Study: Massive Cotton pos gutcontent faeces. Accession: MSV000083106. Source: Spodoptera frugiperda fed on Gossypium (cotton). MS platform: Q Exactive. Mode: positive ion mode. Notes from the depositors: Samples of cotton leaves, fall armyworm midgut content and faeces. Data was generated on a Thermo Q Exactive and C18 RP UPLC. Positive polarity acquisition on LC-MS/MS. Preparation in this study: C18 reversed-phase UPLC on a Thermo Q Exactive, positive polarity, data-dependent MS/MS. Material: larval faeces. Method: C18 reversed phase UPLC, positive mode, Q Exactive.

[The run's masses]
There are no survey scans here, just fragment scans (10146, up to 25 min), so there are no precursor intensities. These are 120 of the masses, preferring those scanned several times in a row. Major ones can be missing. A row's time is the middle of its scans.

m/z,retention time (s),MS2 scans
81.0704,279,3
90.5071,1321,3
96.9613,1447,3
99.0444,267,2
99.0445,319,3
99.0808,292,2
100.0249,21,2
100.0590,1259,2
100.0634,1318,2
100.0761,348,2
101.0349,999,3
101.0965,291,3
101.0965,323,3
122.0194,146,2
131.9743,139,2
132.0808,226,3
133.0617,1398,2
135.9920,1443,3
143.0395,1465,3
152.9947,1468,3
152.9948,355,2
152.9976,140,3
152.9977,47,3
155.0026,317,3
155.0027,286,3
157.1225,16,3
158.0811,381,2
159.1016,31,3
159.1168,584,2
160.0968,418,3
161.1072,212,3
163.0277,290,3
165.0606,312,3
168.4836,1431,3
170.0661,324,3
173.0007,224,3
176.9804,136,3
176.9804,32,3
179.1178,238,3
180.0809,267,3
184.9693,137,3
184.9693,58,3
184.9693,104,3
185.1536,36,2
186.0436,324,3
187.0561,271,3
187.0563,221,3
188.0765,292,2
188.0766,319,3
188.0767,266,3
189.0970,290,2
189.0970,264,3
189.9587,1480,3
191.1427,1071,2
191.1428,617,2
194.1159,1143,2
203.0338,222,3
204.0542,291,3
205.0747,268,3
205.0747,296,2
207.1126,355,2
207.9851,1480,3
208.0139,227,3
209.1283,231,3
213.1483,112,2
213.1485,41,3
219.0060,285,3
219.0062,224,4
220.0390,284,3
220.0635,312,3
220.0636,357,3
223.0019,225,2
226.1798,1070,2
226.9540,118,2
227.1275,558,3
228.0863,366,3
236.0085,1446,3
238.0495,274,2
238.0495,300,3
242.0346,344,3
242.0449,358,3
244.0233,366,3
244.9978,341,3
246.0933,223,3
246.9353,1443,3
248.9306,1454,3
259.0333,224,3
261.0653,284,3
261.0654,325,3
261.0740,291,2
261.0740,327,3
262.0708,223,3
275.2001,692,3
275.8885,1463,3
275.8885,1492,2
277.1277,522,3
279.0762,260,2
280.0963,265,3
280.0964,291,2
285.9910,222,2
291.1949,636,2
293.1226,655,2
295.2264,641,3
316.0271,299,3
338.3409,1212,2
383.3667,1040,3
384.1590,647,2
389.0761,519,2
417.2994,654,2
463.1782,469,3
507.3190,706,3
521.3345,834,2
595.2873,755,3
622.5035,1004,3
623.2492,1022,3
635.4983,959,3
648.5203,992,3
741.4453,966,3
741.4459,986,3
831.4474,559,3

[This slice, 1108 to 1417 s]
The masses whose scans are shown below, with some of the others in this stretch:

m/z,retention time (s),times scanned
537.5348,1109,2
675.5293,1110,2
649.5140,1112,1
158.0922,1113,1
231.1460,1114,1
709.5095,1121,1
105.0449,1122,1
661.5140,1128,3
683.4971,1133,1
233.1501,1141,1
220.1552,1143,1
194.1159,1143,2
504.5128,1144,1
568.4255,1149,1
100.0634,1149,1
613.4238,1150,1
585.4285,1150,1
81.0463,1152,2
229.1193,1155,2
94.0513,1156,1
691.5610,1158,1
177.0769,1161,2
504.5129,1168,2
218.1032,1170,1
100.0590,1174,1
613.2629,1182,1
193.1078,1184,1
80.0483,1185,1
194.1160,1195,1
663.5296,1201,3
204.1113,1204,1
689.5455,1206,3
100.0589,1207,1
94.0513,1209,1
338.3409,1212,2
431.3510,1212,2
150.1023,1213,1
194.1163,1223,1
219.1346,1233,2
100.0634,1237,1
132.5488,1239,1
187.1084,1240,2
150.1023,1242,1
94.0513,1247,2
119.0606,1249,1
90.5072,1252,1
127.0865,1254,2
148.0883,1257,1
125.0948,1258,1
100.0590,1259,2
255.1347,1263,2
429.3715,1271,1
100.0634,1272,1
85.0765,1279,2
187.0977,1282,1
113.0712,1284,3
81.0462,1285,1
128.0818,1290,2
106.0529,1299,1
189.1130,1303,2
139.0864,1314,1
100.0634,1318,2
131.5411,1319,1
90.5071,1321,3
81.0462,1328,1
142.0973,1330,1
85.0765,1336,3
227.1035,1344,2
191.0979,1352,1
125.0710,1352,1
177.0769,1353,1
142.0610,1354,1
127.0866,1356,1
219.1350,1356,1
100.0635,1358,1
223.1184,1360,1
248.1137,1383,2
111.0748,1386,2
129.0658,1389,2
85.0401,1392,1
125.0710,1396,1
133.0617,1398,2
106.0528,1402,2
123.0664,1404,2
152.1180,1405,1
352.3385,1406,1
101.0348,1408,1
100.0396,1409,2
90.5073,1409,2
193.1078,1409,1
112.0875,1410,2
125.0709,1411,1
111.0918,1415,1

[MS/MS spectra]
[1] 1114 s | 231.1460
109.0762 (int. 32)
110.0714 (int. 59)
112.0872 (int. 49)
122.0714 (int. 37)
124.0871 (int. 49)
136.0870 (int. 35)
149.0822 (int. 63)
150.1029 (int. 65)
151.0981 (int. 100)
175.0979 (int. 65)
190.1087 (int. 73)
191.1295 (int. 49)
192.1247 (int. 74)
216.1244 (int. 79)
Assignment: Low-mass fragments fit 124.0871 C6H10N3+, 112.0872 C5H10N3+, 110.0714 C5H8N3+, 109.0762 C6H9N2+.

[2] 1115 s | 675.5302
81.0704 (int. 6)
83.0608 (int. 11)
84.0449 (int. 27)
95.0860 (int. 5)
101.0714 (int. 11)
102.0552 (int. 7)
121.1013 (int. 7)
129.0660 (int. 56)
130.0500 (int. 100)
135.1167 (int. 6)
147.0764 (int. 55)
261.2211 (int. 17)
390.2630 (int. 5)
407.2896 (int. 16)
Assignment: C40H71N2O6+; most likely C40H70N2O6 as [M+H]+. No structure assigned.
Annotated peaks:
- 261.2211 C18H29O+
- 147.0764 C5H11N2O3+
- 135.1167 C10H15+
- 130.0500 C5H8NO3+
- 129.0660 C5H9N2O2+
- 121.1013 C9H13+
- 102.0552 C4H8NO2+
- 101.0714 C4H9N2O+
- 95.0860 C7H11+
- 84.0449 C4H6NO+
- 83.0608 C4H7N2+
- 81.0704 C6H9+

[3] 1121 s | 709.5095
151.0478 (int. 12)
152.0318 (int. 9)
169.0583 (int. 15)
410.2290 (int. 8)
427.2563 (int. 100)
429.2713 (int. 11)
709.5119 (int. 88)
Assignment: Tentative composition C41H70N2NaO6+. This ion alone may not settle the call.
Annotated peaks:
- 709.5119 C41H70N2NaO6+ precursor
- 427.2563 C23H36N2NaO4+
- 169.0583 C5H10N2NaO3+
- 152.0318 C5H7NNaO3+
- 151.0478 C5H8N2NaO2+

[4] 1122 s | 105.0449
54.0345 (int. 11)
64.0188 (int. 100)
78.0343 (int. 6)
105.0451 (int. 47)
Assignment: Tentative composition C6H5N2+. A better scan would help confirm this.
Annotated peaks:
- 105.0451 C6H5N2+ precursor
- 78.0343 C5H4N+
- 64.0188 C4H2N+

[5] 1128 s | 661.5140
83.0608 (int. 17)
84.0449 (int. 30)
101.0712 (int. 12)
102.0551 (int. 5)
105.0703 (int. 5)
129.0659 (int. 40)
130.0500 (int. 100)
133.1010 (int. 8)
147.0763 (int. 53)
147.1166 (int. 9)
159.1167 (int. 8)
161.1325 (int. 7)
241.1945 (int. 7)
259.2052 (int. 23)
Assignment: C39H69N2O6+; most likely C39H68N2O6 as [M+H]+. No structure assigned.
Annotated peaks:
- 161.1325 C12H17+
- 159.1167 C12H15+
- 147.1166 C11H15+
- 147.0763 C5H11N2O3+
- 133.1010 C10H13+
- 130.0500 C5H8NO3+
- 129.0659 C5H9N2O2+
- 105.0703 C8H9+
- 102.0551 C4H8NO2+
- 101.0712 C4H9N2O+
- 84.0449 C4H6NO+
- 83.0608 C4H7N2+
Ranked candidates for C39H68N2O6 [M+H]+:
- CCC=CCC=CCC=CC(CCCCCCC(=O)NC(CCC(N)=O)C(=O)O)OC(=O)CCCCCCCCCCCCCCC (in silico): 8%
- CCCCCCCCCCCCCCCC(=O)OC(C)C=CCC=CCC=CCCCCCCCC(=O)NC(CCC(N)=O)C(=O)O (in silico): 5%
- CCC=CCC=CC(C=CCCCCCCCC(=O)NC(CCC(N)=O)C(=O)O)OC(=O)CCCCCCCCCCCCCCC (in silico): 3%
- something else: 84%

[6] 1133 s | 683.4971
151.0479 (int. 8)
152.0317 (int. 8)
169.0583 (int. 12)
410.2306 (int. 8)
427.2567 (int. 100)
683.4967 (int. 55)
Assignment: C39H68N2NaO6+; most likely C39H68N2O6 as [M+Na]+. No structure assigned. This ion alone may not settle the call.
Annotated peaks:
- 683.4967 C39H68N2NaO6+ precursor
- 427.2567 C23H36N2NaO4+
- 410.2306 C23H33NNaO4+
- 169.0583 C5H10N2NaO3+
- 152.0317 C5H7NNaO3+
- 151.0479 C5H8N2NaO2+

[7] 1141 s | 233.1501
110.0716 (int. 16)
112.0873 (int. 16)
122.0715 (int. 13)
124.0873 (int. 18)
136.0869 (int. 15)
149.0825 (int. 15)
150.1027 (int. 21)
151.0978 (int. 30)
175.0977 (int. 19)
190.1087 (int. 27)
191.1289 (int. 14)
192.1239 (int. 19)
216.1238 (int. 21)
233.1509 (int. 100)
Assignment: Tentative composition C11H17N6+. This ion alone may not settle the call.
Annotated peaks:
- 233.1509 C11H17N6+ precursor
- 192.1239 C9H14N5+
- 191.1289 C10H15N4+
- 190.1087 C9H12N5+
- 175.0977 C9H11N4+
- 151.0978 C7H11N4+
- 150.1027 C8H12N3+
- 149.0825 C7H9N4+
- 136.0869 C7H10N3+
- 124.0873 C6H10N3+
- 122.0715 C6H8N3+
- 112.0873 C5H10N3+
- 110.0716 C5H8N3+

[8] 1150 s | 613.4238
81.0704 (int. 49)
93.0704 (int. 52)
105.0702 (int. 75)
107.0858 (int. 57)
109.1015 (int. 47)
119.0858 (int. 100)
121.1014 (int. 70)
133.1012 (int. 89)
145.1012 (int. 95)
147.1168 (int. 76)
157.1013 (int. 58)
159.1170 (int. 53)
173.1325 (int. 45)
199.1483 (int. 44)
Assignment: Tentative composition C41H57O4+.
Annotated peaks:
- 199.1483 C15H19+
- 173.1325 C13H17+
- 159.1170 C12H15+
- 157.1013 C12H13+
- 147.1168 C11H15+
- 145.1012 C11H13+
- 133.1012 C10H13+
- 121.1014 C9H13+
- 119.0858 C9H11+
- 109.1015 C8H13+
- 107.0858 C8H11+
- 105.0702 C8H9+
- 93.0704 C7H9+
- 81.0704 C6H9+

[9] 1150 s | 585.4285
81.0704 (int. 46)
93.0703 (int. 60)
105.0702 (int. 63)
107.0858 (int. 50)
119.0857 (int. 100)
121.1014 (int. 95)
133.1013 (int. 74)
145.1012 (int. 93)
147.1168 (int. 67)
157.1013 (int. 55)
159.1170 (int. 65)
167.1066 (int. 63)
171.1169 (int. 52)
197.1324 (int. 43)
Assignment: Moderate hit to Antheraxanthin, CC(C=CC=C(C)C=CC1=C(C)CC(O)CC1(C)C)=CC=CC=C(C)C=CC=C(C)C=CC12OC1(C)CC(O)CC2(C)C; C40H56O3 as [M+H]+. The formula is firmer than the structure.
Annotated peaks:
- 197.1324 C15H17+
- 171.1169 C13H15+
- 159.1170 C12H15+
- 157.1013 C12H13+
- 147.1168 C11H15+
- 145.1012 C11H13+
- 133.1013 C10H13+
- 121.1014 C9H13+
- 119.0857 C9H11+
- 107.0858 C8H11+
- 105.0702 C8H9+
- 93.0703 C7H9+

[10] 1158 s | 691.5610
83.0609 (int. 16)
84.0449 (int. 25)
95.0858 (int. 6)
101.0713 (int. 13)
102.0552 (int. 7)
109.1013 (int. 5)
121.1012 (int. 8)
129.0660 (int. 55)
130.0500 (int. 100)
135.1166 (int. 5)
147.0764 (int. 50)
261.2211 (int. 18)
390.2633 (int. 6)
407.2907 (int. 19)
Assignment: C41H75N2O6+; most likely C41H74N2O6 as [M+H]+. No structure assigned.
Annotated peaks:
- 407.2907 C23H39N2O4+
- 261.2211 C18H29O+
- 147.0764 C5H11N2O3+
- 135.1166 C10H15+
- 130.0500 C5H8NO3+
- 129.0660 C5H9N2O2+
- 121.1012 C9H13+
- 109.1013 C8H13+
- 102.0552 C4H8NO2+
- 101.0713 C4H9N2O+
- 95.0858 C7H11+
- 84.0449 C4H6NO+
- 83.0609 C4H7N2+
Ranked candidates for C41H74N2O6 [M+H]+:
- CCCCCCCCC=CCCCCCCCC(=O)OC(CC=CCCCCCCCC(=O)NC(CCC(N)=O)C(=O)O)CCCCCC (in silico): 11%
- CCCCCCCCC=CCCCCCCCC(=O)OC(C=CCCCCCCCC)CCCCCCC(=O)NC(CCC(N)=O)C(=O)O (in silico): 10%
- something else: 79%

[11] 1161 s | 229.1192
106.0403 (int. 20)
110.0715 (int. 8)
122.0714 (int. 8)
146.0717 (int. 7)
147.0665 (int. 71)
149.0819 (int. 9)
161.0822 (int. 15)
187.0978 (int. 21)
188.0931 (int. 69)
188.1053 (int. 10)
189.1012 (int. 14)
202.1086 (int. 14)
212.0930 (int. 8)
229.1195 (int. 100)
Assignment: Ion formula C11H13N6+; adduct and structure open. This ion alone may not settle the call.
Annotated peaks:
- 229.1195 C11H13N6+ precursor
- 212.0930 C11H10N5+
- 202.1086 C10H12N5+
- 189.1012 C9H11N5+•
- 188.1053 C10H12N4+•
- 188.0931 C9H10N5+
- 187.0978 C10H11N4+
- 161.0822 C8H9N4+
- 149.0819 C7H9N4+
- 147.0665 C7H7N4+
- 146.0717 C8H8N3+
- 122.0714 C6H8N3+
- 110.0715 C5H8N3+
- 106.0403 C5H4N3+

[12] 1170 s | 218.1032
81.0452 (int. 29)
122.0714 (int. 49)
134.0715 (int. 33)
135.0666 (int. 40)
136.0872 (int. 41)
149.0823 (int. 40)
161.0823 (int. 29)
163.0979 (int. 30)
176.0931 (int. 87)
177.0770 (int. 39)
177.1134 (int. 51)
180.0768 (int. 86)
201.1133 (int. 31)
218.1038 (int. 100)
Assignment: Ion formula C10H12N5O+; adduct and structure open. This ion alone may not settle the call.
Annotated peaks:
- 218.1038 C10H12N5O+ precursor
- 177.0770 C8H9N4O+
- 176.0931 C8H10N5+
- 163.0979 C8H11N4+
- 161.0823 C8H9N4+
- 149.0823 C7H9N4+
- 136.0872 C7H10N3+
- 135.0666 C6H7N4+
- 134.0715 C7H8N3+
- 122.0714 C6H8N3+
- 81.0452 C4H5N2+

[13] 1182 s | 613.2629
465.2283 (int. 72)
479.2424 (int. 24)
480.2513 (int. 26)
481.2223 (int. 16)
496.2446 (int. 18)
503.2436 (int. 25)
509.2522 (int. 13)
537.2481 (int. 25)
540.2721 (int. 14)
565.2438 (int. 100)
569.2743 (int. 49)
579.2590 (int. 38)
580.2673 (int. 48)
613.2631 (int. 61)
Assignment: Losses from the precursor: CO2 to 569.2743, C5H8O4 to 481.2223. Candidate ion formulas, none certain: C27H42N4O10P+ 0.32.

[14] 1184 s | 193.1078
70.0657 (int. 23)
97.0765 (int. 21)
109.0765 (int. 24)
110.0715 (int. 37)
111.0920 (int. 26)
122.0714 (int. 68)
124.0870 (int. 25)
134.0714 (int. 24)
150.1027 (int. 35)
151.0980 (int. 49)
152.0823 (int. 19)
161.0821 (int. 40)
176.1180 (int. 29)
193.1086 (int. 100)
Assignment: Tentative composition C9H13N4O+.
Annotated peaks:
- 193.1086 C9H13N4O+ precursor
- 161.0821 C8H9N4+
- 152.0823 C7H10N3O+
- 151.0980 C7H11N4+
- 150.1027 C8H12N3+
- 134.0714 C7H8N3+
- 124.0870 C6H10N3+
- 122.0714 C6H8N3+
- 111.0920 C6H11N2+
- 110.0715 C5H8N3+
- 109.0765 C6H9N2+
- 97.0765 C5H9N2+
- 70.0657 C4H8N+

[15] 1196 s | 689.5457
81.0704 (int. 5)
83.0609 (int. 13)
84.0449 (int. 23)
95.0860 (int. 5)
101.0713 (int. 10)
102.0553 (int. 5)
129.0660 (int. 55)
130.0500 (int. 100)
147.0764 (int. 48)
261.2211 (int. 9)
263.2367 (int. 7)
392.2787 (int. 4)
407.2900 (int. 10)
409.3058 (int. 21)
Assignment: C41H73N2O6+; most likely C41H72N2O6 as [M+H]+. No structure assigned.
Annotated peaks:
- 409.3058 C23H41N2O4+
- 407.2900 C23H39N2O4+
- 263.2367 C18H31O+
- 261.2211 C18H29O+
- 147.0764 C5H11N2O3+
- 130.0500 C5H8NO3+
- 129.0660 C5H9N2O2+
- 102.0553 C4H8NO2+
- 101.0713 C4H9N2O+
- 95.0860 C7H11+
- 84.0449 C4H6NO+
- 83.0609 C4H7N2+
- 81.0704 C6H9+
Ranked candidates for C41H72N2O6 [M+H]+:
- CCCCCC=CCC=CCCCCCCCC(=O)OC(CC=CCCCCCCCC(=O)NC(CCC(N)=O)C(=O)O)CCCCCC (in silico): 9%
- CCCCCC=CCC=CCCCCCCCC(=O)OC(C=CCCCCCCCC)CCCCCCC(=O)NC(CCC(N)=O)C(=O)O (in silico): 3%
- something else: 88%

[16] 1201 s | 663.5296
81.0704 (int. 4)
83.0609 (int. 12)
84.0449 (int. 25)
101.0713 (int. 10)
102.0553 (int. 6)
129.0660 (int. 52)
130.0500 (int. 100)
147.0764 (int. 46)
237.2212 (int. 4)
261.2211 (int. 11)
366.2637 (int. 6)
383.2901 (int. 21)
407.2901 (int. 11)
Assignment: C39H71N2O6+; most likely C39H70N2O6 as [M+H]+. No structure assigned.
Annotated peaks:
- 407.2901 C23H39N2O4+
- 383.2901 C21H39N2O4+
- 366.2637 C21H36NO4+
- 261.2211 C18H29O+
- 237.2212 C16H29O+
- 147.0764 C5H11N2O3+
- 130.0500 C5H8NO3+
- 129.0660 C5H9N2O2+
- 102.0553 C4H8NO2+
- 101.0713 C4H9N2O+
- 84.0449 C4H6NO+
- 83.0609 C4H7N2+
- 81.0704 C6H9+
Ranked candidates for C39H70N2O6 [M+H]+:
- CCCCCC=CCC=CC(CCCCCCC(=O)NC(CCC(N)=O)C(=O)O)OC(=O)CCCCCCCCCCCCCCC (in silico): 19%
- something else: 81%

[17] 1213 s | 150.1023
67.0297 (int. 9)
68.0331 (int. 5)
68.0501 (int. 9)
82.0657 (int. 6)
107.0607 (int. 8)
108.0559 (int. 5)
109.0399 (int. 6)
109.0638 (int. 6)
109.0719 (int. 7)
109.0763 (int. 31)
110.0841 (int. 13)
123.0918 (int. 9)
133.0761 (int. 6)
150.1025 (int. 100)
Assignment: Ion formula C8H12N3+; adduct and structure open.
Annotated peaks:
- 150.1025 C8H12N3+ precursor
- 133.0761 C8H9N2+
- 123.0918 C7H11N2+
- 109.0763 C6H9N2+
- 109.0638 C5H7N3+•
- 108.0559 C5H6N3+
- 107.0607 C6H7N2+
- 82.0657 C5H8N+
- 68.0501 C4H6N+
- 67.0297 C3H3N2+

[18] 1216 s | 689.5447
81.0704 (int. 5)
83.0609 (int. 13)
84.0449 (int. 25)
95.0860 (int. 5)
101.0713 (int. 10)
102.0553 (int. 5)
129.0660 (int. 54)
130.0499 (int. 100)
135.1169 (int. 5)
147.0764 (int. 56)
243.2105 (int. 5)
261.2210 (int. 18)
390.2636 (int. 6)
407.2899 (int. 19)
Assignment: C41H73N2O6+; most likely C41H72N2O6 as [M+H]+. No structure assigned. Likely class: Carboxylic acids and derivatives.
Annotated peaks:
- 407.2899 C23H39N2O4+
- 390.2636 C23H36NO4+
- 261.2210 C18H29O+
- 243.2105 C18H27+
- 147.0764 C5H11N2O3+
- 135.1169 C10H15+
- 130.0499 C5H8NO3+
- 129.0660 C5H9N2O2+
- 102.0553 C4H8NO2+
- 101.0713 C4H9N2O+
- 95.0860 C7H11+
- 84.0449 C4H6NO+
- 83.0609 C4H7N2+
- 81.0704 C6H9+
Ranked candidates for C41H72N2O6 [M+H]+:
- CCCCCCCCC=CCCCCCCCC(=O)OC(C)CCCC=CCC=CCCCCCCCC(=O)NC(CCC(N)=O)C(=O)O (in silico): 7%
- CCCCCC=CCC=CC(CCCCCCC(=O)NC(CCC(N)=O)C(=O)O)OC(=O)CCCCCCCC=CCCCCCCCC (in silico): 5%
- something else: 88%

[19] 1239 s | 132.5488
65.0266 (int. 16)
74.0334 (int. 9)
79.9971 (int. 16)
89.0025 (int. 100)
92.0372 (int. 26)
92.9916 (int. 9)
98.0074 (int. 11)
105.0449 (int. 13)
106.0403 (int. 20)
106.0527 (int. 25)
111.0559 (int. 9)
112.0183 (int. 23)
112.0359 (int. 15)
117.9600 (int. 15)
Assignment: No annotation.

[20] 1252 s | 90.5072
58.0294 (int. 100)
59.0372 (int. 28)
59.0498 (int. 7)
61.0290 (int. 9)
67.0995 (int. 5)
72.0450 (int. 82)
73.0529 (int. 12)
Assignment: Unassigned.

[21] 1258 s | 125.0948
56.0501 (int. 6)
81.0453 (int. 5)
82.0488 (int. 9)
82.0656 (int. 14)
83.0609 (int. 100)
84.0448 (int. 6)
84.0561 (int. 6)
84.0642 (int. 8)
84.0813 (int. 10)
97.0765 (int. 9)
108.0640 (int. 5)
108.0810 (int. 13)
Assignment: Low-mass fragments fit 97.0765 C5H9N2+, 84.0813 C5H10N+, 84.0561 C3H6N3+, 83.0609 C4H7N2+, 82.0656 C5H8N+, 56.0501 C3H6N+.

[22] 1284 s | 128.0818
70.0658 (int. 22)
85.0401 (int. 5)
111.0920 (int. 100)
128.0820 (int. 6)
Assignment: Tentative composition C5H10N3O+. Some main peaks are unassigned, so the spectrum may be mixed.

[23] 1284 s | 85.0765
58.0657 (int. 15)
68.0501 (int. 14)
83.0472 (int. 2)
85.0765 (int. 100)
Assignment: C4H9N2+; most likely C4H8N2 as [M+H]+. No structure assigned.
Annotated peaks:
- 85.0765 C4H9N2+ precursor
- 68.0501 C4H6N+
- 58.0657 C3H8N+

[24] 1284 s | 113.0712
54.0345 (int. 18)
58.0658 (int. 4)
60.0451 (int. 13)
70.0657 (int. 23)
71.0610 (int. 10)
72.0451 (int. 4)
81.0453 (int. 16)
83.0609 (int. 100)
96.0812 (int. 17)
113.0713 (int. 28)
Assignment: C5H9N2O+; most likely C5H8N2O as [M+H]+. No structure assigned.
Annotated peaks:
- 113.0713 C5H9N2O+ precursor
- 83.0609 C4H7N2+
- 81.0453 C4H5N2+
- 72.0451 C3H6NO+
- 71.0610 C3H7N2+
- 70.0657 C4H8N+
- 60.0451 C2H6NO+
- 58.0658 C3H8N+
- 54.0345 C3H4N+

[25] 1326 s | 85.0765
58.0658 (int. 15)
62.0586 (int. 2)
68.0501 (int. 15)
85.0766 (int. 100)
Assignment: Tentative composition C4H9N2+.
Annotated peaks:
- 85.0766 C4H9N2+ precursor
- 68.0501 C4H6N+
- 58.0658 C3H8N+

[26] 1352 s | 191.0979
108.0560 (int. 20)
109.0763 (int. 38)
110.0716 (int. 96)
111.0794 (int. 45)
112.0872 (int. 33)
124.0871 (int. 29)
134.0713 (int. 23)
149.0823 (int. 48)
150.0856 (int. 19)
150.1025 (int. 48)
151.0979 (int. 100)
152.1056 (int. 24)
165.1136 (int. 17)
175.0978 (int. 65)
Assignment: Low-mass fragments fit 112.0872 C5H10N3+.

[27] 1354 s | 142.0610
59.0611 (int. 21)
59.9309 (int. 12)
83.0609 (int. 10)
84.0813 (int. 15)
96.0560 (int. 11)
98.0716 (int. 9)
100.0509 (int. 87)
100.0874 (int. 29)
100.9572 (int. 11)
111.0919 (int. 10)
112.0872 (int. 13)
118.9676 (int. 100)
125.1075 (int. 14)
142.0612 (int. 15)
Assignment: C5H8N3O2+; most likely C5H7N3O2 as [M+H]+. No structure assigned.

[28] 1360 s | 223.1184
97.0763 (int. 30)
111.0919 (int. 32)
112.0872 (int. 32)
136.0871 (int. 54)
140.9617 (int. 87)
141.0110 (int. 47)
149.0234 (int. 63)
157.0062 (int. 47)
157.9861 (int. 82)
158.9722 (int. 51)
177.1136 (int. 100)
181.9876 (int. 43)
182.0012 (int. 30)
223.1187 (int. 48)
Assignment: Losses from the precursor: CH2O2 to 177.1136. Low-mass fragments fit 136.0871 C7H10N3+, 112.0872 C5H10N3+, 111.0919 C6H11N2+, 97.0763 C5H9N2+.

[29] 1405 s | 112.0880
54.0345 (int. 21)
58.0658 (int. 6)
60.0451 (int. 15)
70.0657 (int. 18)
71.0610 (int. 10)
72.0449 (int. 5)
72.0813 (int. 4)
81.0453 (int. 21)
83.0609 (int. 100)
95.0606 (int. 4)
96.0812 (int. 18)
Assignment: C5H10N3+; most likely C5H9N3 as [M+H]+. No structure assigned.
Annotated peaks:
- 95.0606 C5H7N2+
- 83.0609 C4H7N2+
- 81.0453 C4H5N2+
- 72.0813 C4H10N+
- 71.0610 C3H7N2+
- 70.0657 C4H8N+
- 58.0658 C3H8N+
- 54.0345 C3H4N+
Ranked candidates for C5H9N3 [M+H]+:
- Betazole, NCCc1ccn[nH]1: 10%
- N-methyl-1,2-dihydropyrimidin-6-amine, CNC1=CC=NCN1: 3%
- something else: 87%

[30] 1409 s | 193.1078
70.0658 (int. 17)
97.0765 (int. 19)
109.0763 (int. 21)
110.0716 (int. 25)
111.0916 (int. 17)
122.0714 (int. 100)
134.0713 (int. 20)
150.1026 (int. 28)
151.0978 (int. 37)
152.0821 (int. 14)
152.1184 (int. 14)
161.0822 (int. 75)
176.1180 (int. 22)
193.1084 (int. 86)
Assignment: Tentative composition C9H13N4O+.
Annotated peaks:
- 193.1084 C9H13N4O+ precursor
- 161.0822 C8H9N4+
- 152.0821 C7H10N3O+
- 151.0978 C7H11N4+
- 150.1026 C8H12N3+
- 134.0713 C7H8N3+
- 122.0714 C6H8N3+
- 111.0916 C6H11N2+
- 110.0716 C5H8N3+
- 109.0763 C6H9N2+
- 97.0765 C5H9N2+
- 70.0658 C4H8N+

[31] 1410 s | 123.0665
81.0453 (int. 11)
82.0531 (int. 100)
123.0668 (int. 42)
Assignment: Ion formula C5H7N4+; adduct and structure open.
Annotated peaks:
- 123.0668 C5H7N4+ precursor
- 81.0453 C4H5N2+

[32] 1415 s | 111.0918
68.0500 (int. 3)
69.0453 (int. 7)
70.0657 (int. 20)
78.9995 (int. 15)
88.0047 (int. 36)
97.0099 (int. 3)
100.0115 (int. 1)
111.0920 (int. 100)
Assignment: Ion formula C6H11N2+; adduct and structure open.

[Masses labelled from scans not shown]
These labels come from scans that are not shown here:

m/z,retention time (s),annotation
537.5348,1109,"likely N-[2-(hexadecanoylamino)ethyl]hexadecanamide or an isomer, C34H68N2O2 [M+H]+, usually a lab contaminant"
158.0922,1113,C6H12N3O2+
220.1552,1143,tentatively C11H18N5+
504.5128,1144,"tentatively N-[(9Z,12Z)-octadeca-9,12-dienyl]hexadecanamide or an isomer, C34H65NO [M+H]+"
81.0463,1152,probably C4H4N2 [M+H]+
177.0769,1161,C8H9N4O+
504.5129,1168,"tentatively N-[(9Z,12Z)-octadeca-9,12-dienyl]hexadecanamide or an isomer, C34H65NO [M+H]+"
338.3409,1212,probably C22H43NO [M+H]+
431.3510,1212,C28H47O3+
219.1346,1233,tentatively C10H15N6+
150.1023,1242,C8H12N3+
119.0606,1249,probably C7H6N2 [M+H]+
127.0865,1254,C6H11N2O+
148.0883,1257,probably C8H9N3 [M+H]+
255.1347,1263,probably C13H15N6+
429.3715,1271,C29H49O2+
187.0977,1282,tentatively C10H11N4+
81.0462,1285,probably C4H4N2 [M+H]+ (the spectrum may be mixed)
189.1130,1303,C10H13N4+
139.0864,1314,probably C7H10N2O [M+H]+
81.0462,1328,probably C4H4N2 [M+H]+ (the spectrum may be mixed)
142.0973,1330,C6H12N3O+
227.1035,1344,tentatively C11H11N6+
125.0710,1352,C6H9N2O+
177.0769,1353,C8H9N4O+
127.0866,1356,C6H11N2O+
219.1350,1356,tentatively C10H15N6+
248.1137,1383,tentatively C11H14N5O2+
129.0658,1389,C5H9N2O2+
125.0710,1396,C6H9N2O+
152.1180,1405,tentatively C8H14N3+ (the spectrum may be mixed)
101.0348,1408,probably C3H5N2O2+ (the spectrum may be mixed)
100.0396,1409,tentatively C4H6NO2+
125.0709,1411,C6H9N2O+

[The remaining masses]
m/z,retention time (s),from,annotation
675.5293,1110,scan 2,probably C40H70N2O6 [M+H]+
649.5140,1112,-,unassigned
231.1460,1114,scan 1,unassigned
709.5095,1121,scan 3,tentatively C41H70N2NaO6+
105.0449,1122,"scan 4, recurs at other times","tentatively C6H5N2+ (perhaps background, or a peak's tail)"
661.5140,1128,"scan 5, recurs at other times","probably C39H68N2O6 [M+H]+ (perhaps background, or a peak's tail)"
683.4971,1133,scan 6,probably C39H68N2O6 [M+Na]+
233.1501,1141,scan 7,tentatively C11H17N6+
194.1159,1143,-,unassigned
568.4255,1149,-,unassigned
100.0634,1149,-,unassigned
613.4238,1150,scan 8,tentatively C41H57O4+
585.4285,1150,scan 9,"tentatively Antheraxanthin or an isomer, C40H56O3 [M+H]+"
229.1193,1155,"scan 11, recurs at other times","probably C11H13N6+ (perhaps background, or a peak's tail)"
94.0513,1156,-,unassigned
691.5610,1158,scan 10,probably C41H74N2O6 [M+H]+
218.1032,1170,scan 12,probably C10H12N5O+
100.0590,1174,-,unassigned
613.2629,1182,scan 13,unassigned
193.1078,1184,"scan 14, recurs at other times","tentatively C9H13N4O+ (perhaps background, or a peak's tail)"
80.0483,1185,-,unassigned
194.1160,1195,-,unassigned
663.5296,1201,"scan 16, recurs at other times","probably C39H70N2O6 [M+H]+ (perhaps background, or a peak's tail)"
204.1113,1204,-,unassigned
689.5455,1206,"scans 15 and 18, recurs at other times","probably C41H72N2O6 [M+H]+ (perhaps background, or a peak's tail)"
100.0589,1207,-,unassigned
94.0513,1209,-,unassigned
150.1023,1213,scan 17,C8H12N3+
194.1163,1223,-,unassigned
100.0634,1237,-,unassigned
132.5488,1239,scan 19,unassigned
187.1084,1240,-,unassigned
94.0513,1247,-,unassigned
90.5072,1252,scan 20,unassigned
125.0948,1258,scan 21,unassigned
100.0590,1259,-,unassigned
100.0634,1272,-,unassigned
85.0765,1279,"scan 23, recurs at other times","probably C4H8N2 [M+H]+ (perhaps background, or a peak's tail)"
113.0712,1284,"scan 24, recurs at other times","probably C5H8N2O [M+H]+ (perhaps background, or a peak's tail)"
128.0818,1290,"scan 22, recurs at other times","tentatively C5H10N3O+ (the spectrum may be mixed) (perhaps background, or a peak's tail)"
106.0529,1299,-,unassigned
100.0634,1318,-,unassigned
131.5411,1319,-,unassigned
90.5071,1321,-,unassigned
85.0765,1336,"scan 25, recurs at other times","tentatively C4H9N2+ (perhaps background, or a peak's tail)"
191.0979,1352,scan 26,unassigned
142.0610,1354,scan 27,probably C5H7N3O2 [M+H]+
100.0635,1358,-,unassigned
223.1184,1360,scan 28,unassigned
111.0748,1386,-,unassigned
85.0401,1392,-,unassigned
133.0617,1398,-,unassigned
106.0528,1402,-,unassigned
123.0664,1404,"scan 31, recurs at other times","C5H7N4+ (perhaps background, or a peak's tail)"
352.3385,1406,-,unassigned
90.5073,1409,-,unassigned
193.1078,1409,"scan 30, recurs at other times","tentatively C9H13N4O+ (perhaps background, or a peak's tail)"
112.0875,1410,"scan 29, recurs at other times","probably C5H9N3 [M+H]+ (perhaps background, or a peak's tail)"
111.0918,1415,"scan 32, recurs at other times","probably C6H11N2+ (perhaps background, or a peak's tail)"